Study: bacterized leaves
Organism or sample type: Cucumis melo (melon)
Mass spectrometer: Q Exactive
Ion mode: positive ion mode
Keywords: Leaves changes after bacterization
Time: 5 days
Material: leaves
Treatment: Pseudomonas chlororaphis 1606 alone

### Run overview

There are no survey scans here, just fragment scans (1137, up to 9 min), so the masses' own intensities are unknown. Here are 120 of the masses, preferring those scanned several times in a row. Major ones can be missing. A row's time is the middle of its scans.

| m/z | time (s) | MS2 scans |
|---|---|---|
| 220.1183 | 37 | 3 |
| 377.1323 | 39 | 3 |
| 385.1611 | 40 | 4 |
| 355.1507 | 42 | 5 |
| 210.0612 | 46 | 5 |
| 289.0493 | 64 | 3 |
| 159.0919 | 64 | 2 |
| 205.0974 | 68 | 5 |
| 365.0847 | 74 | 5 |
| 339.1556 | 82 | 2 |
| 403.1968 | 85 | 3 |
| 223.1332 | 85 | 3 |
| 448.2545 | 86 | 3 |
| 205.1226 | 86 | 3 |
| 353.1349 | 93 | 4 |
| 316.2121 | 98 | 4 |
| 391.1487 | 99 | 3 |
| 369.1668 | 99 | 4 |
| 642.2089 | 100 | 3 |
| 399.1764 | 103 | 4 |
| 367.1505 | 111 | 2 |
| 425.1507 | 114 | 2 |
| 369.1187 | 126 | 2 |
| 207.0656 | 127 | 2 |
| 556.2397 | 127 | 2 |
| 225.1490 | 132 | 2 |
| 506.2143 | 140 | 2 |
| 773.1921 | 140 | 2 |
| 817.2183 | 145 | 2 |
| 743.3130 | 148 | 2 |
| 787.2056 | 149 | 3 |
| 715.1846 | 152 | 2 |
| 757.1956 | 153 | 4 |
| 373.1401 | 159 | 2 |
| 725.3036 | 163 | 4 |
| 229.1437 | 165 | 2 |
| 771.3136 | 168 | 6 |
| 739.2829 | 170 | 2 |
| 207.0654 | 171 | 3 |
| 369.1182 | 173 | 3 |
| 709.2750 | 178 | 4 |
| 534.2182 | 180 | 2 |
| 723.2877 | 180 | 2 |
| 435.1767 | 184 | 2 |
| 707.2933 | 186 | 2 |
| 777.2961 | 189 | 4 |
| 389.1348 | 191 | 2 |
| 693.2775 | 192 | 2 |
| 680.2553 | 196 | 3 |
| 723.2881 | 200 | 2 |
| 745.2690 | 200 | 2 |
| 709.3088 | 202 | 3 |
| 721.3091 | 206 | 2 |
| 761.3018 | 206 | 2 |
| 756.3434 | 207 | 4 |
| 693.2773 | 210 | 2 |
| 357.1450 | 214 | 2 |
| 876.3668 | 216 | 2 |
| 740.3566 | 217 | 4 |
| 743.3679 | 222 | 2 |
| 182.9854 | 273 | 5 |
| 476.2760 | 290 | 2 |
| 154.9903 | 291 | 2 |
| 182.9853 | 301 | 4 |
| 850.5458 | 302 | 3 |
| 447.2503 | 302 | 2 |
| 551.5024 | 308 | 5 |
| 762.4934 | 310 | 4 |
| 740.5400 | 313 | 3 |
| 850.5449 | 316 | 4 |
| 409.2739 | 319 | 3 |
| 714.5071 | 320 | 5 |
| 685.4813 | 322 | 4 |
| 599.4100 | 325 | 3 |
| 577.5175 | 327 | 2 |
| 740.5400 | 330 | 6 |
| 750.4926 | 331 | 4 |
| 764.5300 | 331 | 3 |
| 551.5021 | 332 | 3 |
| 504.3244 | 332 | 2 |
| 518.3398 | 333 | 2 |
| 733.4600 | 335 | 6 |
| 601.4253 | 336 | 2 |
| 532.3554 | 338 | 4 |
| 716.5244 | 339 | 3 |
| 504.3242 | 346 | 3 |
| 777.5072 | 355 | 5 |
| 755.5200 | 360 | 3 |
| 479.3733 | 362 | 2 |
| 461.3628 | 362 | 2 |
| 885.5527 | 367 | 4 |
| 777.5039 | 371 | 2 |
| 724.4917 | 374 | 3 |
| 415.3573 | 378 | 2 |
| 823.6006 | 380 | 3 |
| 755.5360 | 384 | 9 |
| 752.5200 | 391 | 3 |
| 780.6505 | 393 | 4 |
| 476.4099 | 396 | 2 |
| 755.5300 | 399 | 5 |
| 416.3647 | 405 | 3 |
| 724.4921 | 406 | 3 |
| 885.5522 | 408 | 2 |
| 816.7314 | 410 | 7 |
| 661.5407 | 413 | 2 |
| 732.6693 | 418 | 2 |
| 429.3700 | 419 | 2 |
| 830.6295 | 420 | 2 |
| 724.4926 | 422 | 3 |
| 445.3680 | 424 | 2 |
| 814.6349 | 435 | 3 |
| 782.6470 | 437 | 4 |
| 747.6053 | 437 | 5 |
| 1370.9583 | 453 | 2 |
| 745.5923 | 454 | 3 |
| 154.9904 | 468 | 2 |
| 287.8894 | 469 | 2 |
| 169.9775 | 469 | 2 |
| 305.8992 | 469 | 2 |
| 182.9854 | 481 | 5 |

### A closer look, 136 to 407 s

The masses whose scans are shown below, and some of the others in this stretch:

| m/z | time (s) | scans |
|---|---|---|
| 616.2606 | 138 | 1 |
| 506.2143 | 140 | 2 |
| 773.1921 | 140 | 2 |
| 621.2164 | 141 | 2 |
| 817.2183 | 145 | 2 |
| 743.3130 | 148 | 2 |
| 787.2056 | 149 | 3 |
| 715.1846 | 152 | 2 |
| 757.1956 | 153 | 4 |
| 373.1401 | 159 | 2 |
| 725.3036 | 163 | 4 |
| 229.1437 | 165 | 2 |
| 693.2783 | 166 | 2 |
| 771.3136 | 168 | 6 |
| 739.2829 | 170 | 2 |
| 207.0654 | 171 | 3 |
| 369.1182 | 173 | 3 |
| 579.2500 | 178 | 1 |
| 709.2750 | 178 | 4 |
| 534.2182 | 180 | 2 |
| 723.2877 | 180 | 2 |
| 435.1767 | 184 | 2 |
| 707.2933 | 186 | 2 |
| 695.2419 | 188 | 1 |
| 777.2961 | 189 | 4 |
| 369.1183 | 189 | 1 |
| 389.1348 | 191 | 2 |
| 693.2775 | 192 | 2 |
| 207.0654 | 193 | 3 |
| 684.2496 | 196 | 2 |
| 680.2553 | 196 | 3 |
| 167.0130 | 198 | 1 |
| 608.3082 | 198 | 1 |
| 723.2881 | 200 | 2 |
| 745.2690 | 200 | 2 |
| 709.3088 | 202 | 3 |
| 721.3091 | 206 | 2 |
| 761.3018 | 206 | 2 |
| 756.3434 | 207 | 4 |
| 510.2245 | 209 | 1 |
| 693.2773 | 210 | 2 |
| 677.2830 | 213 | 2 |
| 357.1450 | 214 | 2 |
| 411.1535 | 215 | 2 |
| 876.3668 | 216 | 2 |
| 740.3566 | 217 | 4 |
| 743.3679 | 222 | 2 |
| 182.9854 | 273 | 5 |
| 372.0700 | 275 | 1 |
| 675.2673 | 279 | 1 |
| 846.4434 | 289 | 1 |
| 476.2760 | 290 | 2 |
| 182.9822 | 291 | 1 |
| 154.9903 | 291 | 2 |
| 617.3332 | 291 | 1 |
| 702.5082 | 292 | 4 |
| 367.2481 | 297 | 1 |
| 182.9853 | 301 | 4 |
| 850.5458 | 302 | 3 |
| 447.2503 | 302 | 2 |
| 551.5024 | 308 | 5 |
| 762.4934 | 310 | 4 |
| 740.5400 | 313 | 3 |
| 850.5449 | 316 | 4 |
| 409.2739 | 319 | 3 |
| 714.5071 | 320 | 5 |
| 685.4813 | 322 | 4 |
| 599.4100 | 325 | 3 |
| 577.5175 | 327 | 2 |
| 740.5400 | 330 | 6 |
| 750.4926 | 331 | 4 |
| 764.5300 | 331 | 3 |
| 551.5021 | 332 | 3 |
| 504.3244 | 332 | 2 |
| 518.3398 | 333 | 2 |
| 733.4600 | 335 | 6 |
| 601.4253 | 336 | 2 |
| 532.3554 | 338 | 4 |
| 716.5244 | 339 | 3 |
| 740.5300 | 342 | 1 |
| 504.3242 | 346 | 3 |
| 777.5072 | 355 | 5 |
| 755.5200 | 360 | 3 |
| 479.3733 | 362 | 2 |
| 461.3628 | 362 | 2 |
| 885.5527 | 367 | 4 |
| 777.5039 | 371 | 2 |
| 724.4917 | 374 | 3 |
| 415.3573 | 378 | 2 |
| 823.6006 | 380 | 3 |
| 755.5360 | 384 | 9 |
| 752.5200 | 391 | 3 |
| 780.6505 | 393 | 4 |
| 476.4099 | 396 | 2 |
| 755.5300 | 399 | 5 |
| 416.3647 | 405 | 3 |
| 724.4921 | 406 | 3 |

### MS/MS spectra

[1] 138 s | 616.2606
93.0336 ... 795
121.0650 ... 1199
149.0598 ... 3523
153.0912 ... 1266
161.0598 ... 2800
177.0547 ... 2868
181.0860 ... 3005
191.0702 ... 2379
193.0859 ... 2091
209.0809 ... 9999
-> Tentatively COc1cc(C=CCO)cc(OC)c1OC(CO)C(O)c1cc(OC)c(OC2OC(CO)C(O)C(O)C2O)c(OC)c1 or a related isomer (C28H38O14, [M+NH4]+). Class: Lignan glycosides.
Chance of each structure for C28H38O14 [M+NH4]+:
  COc1cc(C=CCO)cc(OC)c1OC(CO)C(O)c1cc(OC)c(OC2OC(CO)C(O)C(O)C2O)c(OC)c1: 11%
  COc1cc(C(O)C(COC2OC(CO)C(O)C(O)C2O)Oc2c(OC)cc(C=CCO)cc2OC)cc(OC)c1O: 9%
  COc1cc(C(O)C(CO)Oc2c(OC)cc(C=CCOC3OC(CO)C(O)C(O)C3O)cc2OC)cc(OC)c1O: 4%
  COc1cc(C(O)C(COC2C(O)OC(CO)C(O)C2O)Oc2c(OC)cc(C=CCO)cc2OC)cc(OC)c1O: 3%
  not listed: 73%
Peaks:
  93.0336: C6H5O+
  121.0650: C8H9O+
  149.0598: C9H9O2+
  153.0912: C9H13O2+
  161.0598: C10H9O2+
  177.0547: C10H9O3+
  181.0860: C10H13O3+
  191.0702: C11H11O3+
  193.0859: C11H13O3+
  209.0809: C11H13O4+

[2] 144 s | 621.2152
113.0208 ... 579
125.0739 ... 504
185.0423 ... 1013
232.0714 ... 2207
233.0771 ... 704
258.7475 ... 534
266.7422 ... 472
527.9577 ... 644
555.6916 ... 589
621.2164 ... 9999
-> Elutes with scan 1, and together they fit one molecule, C28H38O14, as [M+NH4]+ there and [M+Na]+ here. The ion is then C28H38NaO14+.
Chance of each structure for C28H38O14 [M+Na]+:
  COc1cc(C=CCO)cc(OC)c1OC(CO)C(O)c1cc(OC)c(OC2OC(CO)C(O)C(O)C2O)c(OC)c1: 9%
  COc1cc(C(O)C(COC2OC(CO)C(O)C(O)C2O)Oc2c(OC)cc(CC=CO)cc2OC)cc(OC)c1O: 8%
  COc1cc(C(O)C(COC2C(O)OC(CO)C(O)C2O)Oc2c(OC)cc(C=CCO)cc2OC)cc(OC)c1O: 5%
  COc1cc(C=CCO)cc(OC)c1OC(C)C(O)c1cc(OC)c(OC2OC(CO)C(O)C(O)C2O)c(OC)c1O (in silico): 4%
  COc1cc(OC(CO)C(O)c2cc(OC)c(OC3OC(CO)C(O)C(O)C3O)c(OC)c2)c(OC)cc1C=CCO: 3%
  not listed: 71%
Peaks:
  113.0208: C3H6NaO3+
  185.0423: C6H10NaO5+
  232.0714: C11H13NaO4+•
  621.2164: C28H38NaO14+ precursor

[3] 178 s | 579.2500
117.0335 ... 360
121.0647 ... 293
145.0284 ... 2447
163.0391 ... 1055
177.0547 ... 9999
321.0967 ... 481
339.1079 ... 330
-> Ranked ion formulas (unconfirmed): C26H45O10P2+ 0.09. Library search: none.

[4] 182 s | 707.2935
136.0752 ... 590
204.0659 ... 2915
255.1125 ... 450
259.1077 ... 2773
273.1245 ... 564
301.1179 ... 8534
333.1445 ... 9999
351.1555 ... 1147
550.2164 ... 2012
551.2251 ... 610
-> Tentative composition C36H43N4O11+. A better scan would help confirm this.
Peaks:
  136.0752: C8H10NO+
  204.0659: C11H10NO3+
  255.1125: C15H15N2O2+
  259.1077: C14H15N2O3+
  273.1245: C15H17N2O3+
  301.1179: C16H17N2O4+
  333.1445: C17H21N2O5+
  351.1555: C17H23N2O6+
  551.2251: C26H35N2O11+ loss of C10H8N2

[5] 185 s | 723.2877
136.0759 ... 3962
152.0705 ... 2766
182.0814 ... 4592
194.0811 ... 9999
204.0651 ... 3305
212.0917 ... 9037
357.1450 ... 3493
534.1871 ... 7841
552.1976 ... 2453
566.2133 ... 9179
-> Low-mass fragments fit 152.0705 C8H10NO2+, 136.0759 C8H10NO+. No confident formula. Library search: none.

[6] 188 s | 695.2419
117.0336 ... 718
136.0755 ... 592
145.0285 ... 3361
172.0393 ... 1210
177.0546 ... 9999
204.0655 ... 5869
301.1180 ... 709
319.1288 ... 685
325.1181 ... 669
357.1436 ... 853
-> Low-mass fragments fit 136.0755 C8H10NO+. Ranked ion formulas (unconfirmed): C30H39N4O15+ 0.11. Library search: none.

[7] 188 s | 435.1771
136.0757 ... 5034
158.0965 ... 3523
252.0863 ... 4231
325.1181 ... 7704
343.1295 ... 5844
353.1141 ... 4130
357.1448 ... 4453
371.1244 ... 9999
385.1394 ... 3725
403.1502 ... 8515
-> Tentative composition C21H27N2O8+.
Peaks:
  136.0757: C8H10NO+
  158.0965: C11H12N+
  252.0863: C12H14NO5+ loss of C9H13NO3
  325.1181: C18H17N2O4+
  343.1295: C18H19N2O5+ loss of C3H8O3
  353.1141: C19H17N2O5+
  357.1448: C19H21N2O5+ loss of C2H6O3
  371.1244: C19H19N2O6+
  385.1394: C20H21N2O6+
  403.1502: C20H23N2O7+ loss of CH4O

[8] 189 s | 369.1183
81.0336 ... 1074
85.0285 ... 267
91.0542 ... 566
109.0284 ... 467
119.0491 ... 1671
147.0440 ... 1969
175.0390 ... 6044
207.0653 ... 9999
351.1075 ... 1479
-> Composition C17H21O9+; not identified further. Class: Cinnamic acids and derivatives.
Peaks:
  81.0336: C5H5O+
  91.0542: C7H7+
  109.0284: C6H5O2+
  119.0491: C8H7O+
  147.0440: C9H7O2+
  175.0390: C10H7O3+ loss of C7H14O6
  207.0653: C11H11O4+ loss of C6H10O5
  351.1075: C17H19O8+ loss of H2O

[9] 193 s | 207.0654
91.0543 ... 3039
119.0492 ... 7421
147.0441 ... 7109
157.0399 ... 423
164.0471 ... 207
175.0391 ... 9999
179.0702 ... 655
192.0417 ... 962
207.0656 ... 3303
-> Composition C11H11O4+; not identified further. Class: Cinnamic acids and derivatives.
Peaks:
  91.0543: C7H7+ loss of C4H4O4
  119.0492: C8H7O+ loss of C3H4O3
  147.0441: C9H7O2+ loss of C2H4O2
  175.0391: C10H7O3+ loss of CH4O
  179.0702: C10H11O3+ loss of CO
  207.0656: C11H11O4+ precursor

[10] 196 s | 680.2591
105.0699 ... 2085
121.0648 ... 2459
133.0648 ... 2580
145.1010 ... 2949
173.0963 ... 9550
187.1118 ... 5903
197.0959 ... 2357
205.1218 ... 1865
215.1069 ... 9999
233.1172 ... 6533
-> Low-mass fragments fit 145.1010 C11H13+, 121.0648 C8H9O+, 105.0699 C8H9+. Ranked ion formulas (unconfirmed): C25H46NO20+ 0.39. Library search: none.

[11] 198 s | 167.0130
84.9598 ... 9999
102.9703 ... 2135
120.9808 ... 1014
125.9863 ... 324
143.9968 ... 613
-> Reads as inorganic or metal-containing ion.

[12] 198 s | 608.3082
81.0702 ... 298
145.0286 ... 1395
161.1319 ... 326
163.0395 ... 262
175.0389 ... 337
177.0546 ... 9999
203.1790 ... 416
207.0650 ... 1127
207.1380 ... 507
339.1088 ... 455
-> Ranked ion formulas (unconfirmed): C31H46NO11+ 0.54. The first would be C31H42O11 as [M+NH4]+. Assuming C31H46NO11+: fragment formulas: 339.1088 C16H19O8+, 207.1380 C13H19O2+, 207.0650 C11H11O4+, 203.1790 C15H23+, 177.0546 C10H9O3+, 145.0286 C9H5O2+. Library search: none.

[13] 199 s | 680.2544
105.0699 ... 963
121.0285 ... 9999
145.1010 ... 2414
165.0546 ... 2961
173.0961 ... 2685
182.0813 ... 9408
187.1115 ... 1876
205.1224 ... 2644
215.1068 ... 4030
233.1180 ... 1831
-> Ranked ion formulas (unconfirmed): C32H42NO15+ 0.52. The first would be C32H38O15 as [M+NH4]+. Assuming C32H42NO15+: assigned product ions: 233.1180 C14H17O3+, 215.1068 C14H15O2+, 205.1224 C13H17O2+, 187.1115 C13H15O+, 182.0813 C9H12NO3+, 173.0961 C12H13O+, 165.0546 C9H9O3+, 145.1010 C11H13+, 121.0285 C7H5O2+, 105.0699 C8H9+. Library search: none.

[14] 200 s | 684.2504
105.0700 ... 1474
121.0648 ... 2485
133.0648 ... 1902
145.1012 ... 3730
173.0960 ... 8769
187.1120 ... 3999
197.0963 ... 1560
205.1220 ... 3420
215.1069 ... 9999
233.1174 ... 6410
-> Tentative composition C31H42NO16+.
Peaks:
  105.0700: C8H9+
  121.0648: C8H9O+
  133.0648: C9H9O+
  145.1012: C11H13+
  173.0960: C12H13O+
  187.1120: C13H15O+
  197.0963: C14H13O+
  205.1220: C13H17O2+
  215.1069: C14H15O2+
  233.1174: C14H17O3+

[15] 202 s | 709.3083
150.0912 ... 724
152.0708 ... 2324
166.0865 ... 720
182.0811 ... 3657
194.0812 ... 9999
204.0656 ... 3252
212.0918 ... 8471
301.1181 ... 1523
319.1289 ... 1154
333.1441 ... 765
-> Low-mass fragments fit 152.0708 C8H10NO2+, 150.0912 C9H12NO+. No confident formula. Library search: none.

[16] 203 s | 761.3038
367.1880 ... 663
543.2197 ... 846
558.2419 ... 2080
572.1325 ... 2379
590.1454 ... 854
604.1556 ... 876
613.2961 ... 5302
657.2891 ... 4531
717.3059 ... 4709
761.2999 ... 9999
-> Tentative composition C36H50NaO16+. A better scan would help confirm this.
Peaks:
  367.1880: C21H28NaO4+
  543.2197: C27H36NaO10+
  558.2419: C28H39NaO10+•
  572.1325: C22H29NaO16+•
  613.2961: C32H46NaO10+ loss of C4H4O6
  761.2999: C36H50NaO16+ precursor

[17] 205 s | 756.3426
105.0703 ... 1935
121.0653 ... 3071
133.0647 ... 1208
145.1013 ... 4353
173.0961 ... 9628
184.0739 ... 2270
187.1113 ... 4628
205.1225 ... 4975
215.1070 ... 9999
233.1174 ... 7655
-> Tentative composition C36H54NO16+.
Peaks:
  105.0703: C8H9+
  121.0653: C8H9O+
  133.0647: C9H9O+
  145.1013: C11H13+
  173.0961: C12H13O+
  187.1113: C13H15O+
  205.1225: C13H17O2+
  215.1070: C14H15O2+
  233.1174: C14H17O3+

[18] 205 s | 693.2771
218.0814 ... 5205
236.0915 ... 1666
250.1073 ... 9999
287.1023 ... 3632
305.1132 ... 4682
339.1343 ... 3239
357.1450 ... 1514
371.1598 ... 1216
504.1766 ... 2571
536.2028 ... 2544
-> Tentative composition C35H41N4O11+. This ion alone may not settle the call.
Peaks:
  218.0814: C12H12NO3+
  236.0915: C12H14NO4+
  250.1073: C13H16NO4+
  287.1023: C15H15N2O4+
  305.1132: C15H17N2O5+
  339.1343: C19H19N2O4+
  357.1450: C19H21N2O5+
  371.1598: C20H23N2O5+
  504.1766: C27H26N3O7+ loss of C8H15NO4
  536.2028: C28H30N3O8+ loss of C7H11NO3

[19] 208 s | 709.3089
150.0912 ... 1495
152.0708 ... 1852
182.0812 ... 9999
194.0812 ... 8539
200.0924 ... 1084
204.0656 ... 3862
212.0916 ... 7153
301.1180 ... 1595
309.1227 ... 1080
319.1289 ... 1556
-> Low-mass fragments fit 152.0708 C8H10NO2+, 150.0912 C9H12NO+. No confident formula. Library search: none.

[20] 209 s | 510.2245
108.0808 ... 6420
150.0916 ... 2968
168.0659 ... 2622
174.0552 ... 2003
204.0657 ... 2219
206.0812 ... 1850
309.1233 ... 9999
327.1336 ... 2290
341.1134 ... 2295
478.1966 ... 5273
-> Tentative composition C27H32N3O7+.
Peaks:
  108.0808: C7H10N+
  150.0916: C9H12NO+
  168.0659: C8H10NO3+
  174.0552: C10H8NO2+
  204.0657: C11H10NO3+
  206.0812: C11H12NO3+
  309.1233: C18H17N2O3+
  327.1336: C18H19N2O4+ loss of C9H13NO3
  341.1134: C18H17N2O5+ loss of C9H15NO2
  478.1966: C26H28N3O6+ loss of CH4O

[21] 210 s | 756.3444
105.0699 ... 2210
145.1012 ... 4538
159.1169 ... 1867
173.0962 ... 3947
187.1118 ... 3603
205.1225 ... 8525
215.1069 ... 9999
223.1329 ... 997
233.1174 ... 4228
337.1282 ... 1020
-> Tentative composition C36H54NO16+.
Peaks:
  105.0699: C8H9+
  145.1012: C11H13+
  159.1169: C12H15+
  173.0962: C12H13O+
  187.1118: C13H15O+
  205.1225: C13H17O2+
  215.1069: C14H15O2+
  223.1329: C13H19O3+
  233.1174: C14H17O3+
  337.1282: C17H21O7+

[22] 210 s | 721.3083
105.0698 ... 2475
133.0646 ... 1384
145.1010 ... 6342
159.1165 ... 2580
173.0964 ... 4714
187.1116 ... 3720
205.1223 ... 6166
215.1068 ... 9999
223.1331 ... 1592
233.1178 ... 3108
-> Ranked ion formulas (unconfirmed): C36H49O15+ 0.69. The first would be C36H48O15 as [M+H]+. Assuming C36H49O15+: peaks explained: 233.1178 C14H17O3+, 223.1331 C13H19O3+, 215.1068 C14H15O2+, 205.1223 C13H17O2+, 187.1116 C13H15O+, 173.0964 C12H13O+, 159.1165 C12H15+, 145.1010 C11H13+, 133.0646 C9H9O+, 105.0698 C8H9+. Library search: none.

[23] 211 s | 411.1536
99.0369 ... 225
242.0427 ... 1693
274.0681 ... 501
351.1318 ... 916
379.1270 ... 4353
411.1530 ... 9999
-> Reads as metal adduct ion.

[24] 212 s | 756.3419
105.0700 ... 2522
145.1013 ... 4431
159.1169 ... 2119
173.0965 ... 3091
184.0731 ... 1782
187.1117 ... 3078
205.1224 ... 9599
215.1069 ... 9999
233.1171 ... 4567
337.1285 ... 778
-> Tentative composition C36H54NO16+.
Peaks:
  105.0700: C8H9+
  145.1013: C11H13+
  159.1169: C12H15+
  173.0965: C12H13O+
  187.1117: C13H15O+
  205.1224: C13H17O2+
  215.1069: C14H15O2+
  233.1171: C14H17O3+
  337.1285: C17H21O7+

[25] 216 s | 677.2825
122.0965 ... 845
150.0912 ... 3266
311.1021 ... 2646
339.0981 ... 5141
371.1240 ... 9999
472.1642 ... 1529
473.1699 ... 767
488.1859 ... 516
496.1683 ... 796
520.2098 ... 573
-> Composition C35H41N4O10+; not identified further. Class: Tetrapyrroles and derivatives.
Peaks:
  122.0965: C8H12N+
  150.0912: C9H12NO+
  311.1021: C17H15N2O4+
  339.0981: C18H15N2O5+
  371.1240: C19H19N2O6+
  472.1642: C27H24N2O6+•
  473.1699: C27H25N2O6+
  488.1859: C32H26NO4+

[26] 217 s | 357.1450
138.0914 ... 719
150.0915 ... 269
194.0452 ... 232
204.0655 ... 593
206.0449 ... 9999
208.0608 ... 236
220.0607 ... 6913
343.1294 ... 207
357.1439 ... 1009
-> Composition C19H21N2O5+; not identified further.
Peaks:
  138.0914: C8H12NO+
  204.0655: C11H10NO3+ loss of C8H11NO2
  206.0449: C10H8NO4+ loss of C9H13NO
  220.0607: C11H10NO4+ loss of C8H11NO
  357.1439: C19H21N2O5+ precursor

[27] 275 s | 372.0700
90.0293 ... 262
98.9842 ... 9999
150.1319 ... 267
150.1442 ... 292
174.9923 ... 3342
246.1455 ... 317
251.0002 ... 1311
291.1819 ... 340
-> No confident formula. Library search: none.

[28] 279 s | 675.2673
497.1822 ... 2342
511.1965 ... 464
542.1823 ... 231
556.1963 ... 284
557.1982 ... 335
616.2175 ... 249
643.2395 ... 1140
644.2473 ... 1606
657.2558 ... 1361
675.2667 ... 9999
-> Neutral losses: H2O to 657.2558, CH4O to 643.2395. Ranked ion formulas (unconfirmed): C32H40FN4O11+ 0.69; C35H39N4O10+ 0.26. The first would be C32H39FN4O11 as [M+H]+. Assuming C32H40FN4O11+: assigned product ions: 657.2558 C32H38FN4O10+, 643.2395 C31H36FN4O10+, 616.2175 C31H35FNO11+. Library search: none.

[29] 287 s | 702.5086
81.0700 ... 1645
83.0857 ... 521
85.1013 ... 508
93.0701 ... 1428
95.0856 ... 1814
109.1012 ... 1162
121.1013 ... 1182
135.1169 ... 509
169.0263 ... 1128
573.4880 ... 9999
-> Composition C38H73NO8P+; not identified further. Class: Glycerophospholipids.
Peaks:
  81.0700: C6H9+
  83.0857: C6H11+
  85.1013: C6H13+
  93.0701: C7H9+
  95.0856: C7H11+
  109.1012: C8H13+
  121.1013: C9H13+
  135.1169: C10H15+
  169.0263: C4H10O5P+
  573.4880: C37H65O4+

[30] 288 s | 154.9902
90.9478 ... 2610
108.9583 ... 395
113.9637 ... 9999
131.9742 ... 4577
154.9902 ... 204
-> Reads as inorganic or metal-containing ion.

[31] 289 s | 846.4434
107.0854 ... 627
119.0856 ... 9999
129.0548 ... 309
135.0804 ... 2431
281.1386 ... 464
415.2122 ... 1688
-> Low-mass fragments fit 135.0804 C9H11O+, 119.0856 C9H11+, 107.0854 C8H11+. No confident formula. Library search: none.

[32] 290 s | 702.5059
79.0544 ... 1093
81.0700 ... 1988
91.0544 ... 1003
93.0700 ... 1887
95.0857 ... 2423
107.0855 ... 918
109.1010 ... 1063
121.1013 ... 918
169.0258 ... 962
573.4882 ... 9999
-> Composition C38H73NO8P+; not identified further. Class: Glycerophospholipids.
Peaks:
  79.0544: C6H7+
  81.0700: C6H9+
  91.0544: C7H7+
  93.0700: C7H9+
  95.0857: C7H11+
  107.0855: C8H11+
  109.1010: C8H13+
  121.1013: C9H13+
  169.0258: C4H10O5P+
  573.4882: C37H65O4+

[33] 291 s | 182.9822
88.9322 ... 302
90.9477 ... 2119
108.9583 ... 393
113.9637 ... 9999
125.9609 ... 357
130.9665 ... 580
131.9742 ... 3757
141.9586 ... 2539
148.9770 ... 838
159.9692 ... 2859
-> Reads as inorganic or metal-containing ion.

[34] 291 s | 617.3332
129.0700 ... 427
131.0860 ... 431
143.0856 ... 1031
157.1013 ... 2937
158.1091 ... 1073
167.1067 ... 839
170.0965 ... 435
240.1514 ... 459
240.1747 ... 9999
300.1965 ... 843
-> Low-mass fragments fit 157.1013 C12H13+, 143.0856 C11H11+. No confident formula. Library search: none.

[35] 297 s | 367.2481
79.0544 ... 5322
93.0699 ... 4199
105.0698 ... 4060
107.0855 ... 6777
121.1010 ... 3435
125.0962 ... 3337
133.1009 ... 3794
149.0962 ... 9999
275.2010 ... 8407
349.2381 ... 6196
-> Tentatively the lipid MG 18:4;O (C21H34O5, [M+H]+).
Peaks:
  79.0544: C6H7+
  93.0699: C7H9+
  105.0698: C8H9+
  107.0855: C8H11+
  121.1010: C9H13+
  125.0962: C8H13O+
  133.1009: C10H13+
  149.0962: C10H13O+
  275.2010: C18H27O2+ loss of C3H8O3
  349.2381: C21H33O4+ loss of H2O

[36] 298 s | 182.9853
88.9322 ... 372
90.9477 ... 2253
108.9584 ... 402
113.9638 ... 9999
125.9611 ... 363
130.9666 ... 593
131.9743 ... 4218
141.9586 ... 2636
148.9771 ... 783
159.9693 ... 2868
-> Reads as inorganic or metal-containing ion.

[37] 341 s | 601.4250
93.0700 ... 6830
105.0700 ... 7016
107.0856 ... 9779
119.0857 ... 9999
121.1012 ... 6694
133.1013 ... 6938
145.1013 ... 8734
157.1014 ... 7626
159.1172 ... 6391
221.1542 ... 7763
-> Composition C40H57O4+; not identified further. Class: Prenol lipids.
Peaks:
  93.0700: C7H9+
  105.0700: C8H9+
  107.0856: C8H11+
  119.0857: C9H11+
  121.1012: C9H13+
  133.1013: C10H13+
  145.1013: C11H13+
  157.1014: C12H13+
  159.1172: C12H15+
  221.1542: C14H21O2+

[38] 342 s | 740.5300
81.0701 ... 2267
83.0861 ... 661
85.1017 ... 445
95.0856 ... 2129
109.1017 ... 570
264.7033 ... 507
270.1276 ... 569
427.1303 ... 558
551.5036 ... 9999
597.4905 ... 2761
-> Ranked ion formulas (unconfirmed): C41H74NO10+ 0.70. The first would be C41H73NO10 as [M+H]+. Assuming C41H74NO10+: assigned ions: 597.4905 C39H65O4+, 551.5036 C35H67O4+, 270.1276 C20H16N+, 109.1017 C8H13+, 95.0856 C7H11+, 85.1017 C6H13+, 83.0861 C6H11+, 81.0701 C6H9+. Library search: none.

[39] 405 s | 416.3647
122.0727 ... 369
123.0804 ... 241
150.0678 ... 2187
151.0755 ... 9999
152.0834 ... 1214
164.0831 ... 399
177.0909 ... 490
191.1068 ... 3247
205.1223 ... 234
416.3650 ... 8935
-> Ranked ion formulas (unconfirmed): C24H51NO2P+ 0.08. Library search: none.

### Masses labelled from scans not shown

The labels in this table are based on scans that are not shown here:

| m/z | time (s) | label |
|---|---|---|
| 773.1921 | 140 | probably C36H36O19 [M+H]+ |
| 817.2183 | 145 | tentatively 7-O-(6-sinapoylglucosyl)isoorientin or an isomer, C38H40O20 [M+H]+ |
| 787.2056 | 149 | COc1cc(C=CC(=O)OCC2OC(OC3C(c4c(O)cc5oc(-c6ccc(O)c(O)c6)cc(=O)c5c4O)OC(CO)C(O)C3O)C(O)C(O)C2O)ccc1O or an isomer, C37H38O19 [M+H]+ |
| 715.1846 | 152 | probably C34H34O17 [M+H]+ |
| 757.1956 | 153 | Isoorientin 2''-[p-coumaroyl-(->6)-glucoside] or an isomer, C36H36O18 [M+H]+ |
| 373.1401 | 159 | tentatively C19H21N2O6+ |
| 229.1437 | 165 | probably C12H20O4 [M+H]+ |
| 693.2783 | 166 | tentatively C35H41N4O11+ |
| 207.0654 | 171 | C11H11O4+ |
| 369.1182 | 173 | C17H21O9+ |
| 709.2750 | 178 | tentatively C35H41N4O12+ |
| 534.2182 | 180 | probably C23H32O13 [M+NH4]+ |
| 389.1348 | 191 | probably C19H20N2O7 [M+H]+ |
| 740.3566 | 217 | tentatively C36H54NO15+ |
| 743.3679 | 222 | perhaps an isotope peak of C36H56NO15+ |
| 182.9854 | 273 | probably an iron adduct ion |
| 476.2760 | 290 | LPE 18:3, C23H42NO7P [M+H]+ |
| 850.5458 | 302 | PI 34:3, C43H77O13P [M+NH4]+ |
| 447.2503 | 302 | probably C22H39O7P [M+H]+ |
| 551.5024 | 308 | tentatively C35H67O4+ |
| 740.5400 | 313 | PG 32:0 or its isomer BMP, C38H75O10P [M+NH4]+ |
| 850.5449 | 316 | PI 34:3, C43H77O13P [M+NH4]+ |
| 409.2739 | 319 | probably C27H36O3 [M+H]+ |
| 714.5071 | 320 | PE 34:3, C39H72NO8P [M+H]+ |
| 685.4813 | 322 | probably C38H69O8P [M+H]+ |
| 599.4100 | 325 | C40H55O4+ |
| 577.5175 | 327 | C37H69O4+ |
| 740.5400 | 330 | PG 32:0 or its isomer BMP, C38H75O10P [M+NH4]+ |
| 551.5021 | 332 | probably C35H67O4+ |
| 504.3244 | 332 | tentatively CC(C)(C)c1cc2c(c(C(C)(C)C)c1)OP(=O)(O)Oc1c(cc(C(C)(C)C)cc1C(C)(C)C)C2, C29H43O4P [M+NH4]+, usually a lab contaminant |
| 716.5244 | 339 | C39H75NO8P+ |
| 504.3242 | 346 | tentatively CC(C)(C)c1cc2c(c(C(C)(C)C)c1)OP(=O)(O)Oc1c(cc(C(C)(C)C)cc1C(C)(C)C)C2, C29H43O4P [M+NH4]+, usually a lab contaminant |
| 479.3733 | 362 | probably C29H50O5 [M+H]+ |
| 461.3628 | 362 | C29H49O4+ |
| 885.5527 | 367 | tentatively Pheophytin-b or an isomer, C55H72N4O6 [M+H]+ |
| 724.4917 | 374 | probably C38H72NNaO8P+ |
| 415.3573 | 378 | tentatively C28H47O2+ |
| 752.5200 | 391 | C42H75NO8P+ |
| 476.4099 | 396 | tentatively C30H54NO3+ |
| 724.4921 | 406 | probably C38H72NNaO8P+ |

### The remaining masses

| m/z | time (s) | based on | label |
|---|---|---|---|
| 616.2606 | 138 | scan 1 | tentatively COc1cc(C=CCO)cc(OC)c1OC(CO)C(O)c1cc(OC)c(OC2OC(CO)C(O)C(O)C2O)c(OC)c1 or an isomer, C28H38O14 [M+NH4]+ |
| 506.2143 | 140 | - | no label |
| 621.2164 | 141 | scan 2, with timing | probably [M+Na]+ of the molecule that gives 616.2606 (C28H38O14) |
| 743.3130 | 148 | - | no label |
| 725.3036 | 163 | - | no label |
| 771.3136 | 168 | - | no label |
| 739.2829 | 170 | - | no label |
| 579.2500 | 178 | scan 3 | no label |
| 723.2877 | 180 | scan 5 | no label |
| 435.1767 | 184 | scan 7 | tentatively C21H27N2O8+ |
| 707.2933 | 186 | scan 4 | tentatively C36H43N4O11+ |
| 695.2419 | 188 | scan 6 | no label |
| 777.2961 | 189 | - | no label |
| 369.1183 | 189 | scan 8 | C17H21O9+ |
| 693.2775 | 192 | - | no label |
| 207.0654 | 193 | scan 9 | C11H11O4+ |
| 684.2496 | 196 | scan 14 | tentatively C31H42NO16+ |
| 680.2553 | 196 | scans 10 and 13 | no label |
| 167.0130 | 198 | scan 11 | probably an inorganic or metal-containing ion |
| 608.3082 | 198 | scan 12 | no label |
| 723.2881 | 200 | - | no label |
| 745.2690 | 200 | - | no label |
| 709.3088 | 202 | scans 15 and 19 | no label |
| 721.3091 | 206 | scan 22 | no label |
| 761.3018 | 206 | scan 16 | tentatively C36H50NaO16+ |
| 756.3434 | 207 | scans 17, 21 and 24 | tentatively C36H54NO16+ |
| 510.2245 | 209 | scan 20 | tentatively C27H32N3O7+ |
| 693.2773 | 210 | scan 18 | tentatively C35H41N4O11+ |
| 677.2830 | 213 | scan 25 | C35H41N4O10+ |
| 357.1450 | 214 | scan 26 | C19H21N2O5+ |
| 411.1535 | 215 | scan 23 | probably a metal adduct ion |
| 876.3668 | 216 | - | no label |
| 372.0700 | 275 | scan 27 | no label |
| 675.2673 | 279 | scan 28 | no label |
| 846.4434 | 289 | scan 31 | no label |
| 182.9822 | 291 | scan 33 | probably an inorganic or metal-containing ion |
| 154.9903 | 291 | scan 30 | probably an inorganic or metal-containing ion |
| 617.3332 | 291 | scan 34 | no label |
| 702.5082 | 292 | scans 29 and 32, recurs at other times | C38H73NO8P+ (perhaps background, or a peak's tail) |
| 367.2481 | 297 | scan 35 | tentatively MG 18:4;O, C21H34O5 [M+H]+ |
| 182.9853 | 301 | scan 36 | probably an inorganic or metal-containing ion |
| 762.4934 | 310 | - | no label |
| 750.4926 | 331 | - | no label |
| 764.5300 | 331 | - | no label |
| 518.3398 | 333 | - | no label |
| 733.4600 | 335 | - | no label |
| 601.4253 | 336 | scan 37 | C40H57O4+ |
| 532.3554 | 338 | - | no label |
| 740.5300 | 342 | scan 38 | no label |
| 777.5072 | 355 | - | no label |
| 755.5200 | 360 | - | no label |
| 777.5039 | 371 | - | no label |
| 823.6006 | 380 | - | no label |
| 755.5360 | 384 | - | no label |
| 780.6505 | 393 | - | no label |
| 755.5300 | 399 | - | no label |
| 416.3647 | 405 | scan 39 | no label |

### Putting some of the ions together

- At 138 s, 2 masses probably come from one molecule, tentatively COc1cc(C=CCO)cc(OC)c1OC(CO)C(O)c1cc(OC)c(OC2OC(CO)C(O)C(O)C2O)c(OC)c1 or an isomer (C28H38O14): 616.2606 [M+NH4]+ and 621.2164 [M+Na]+.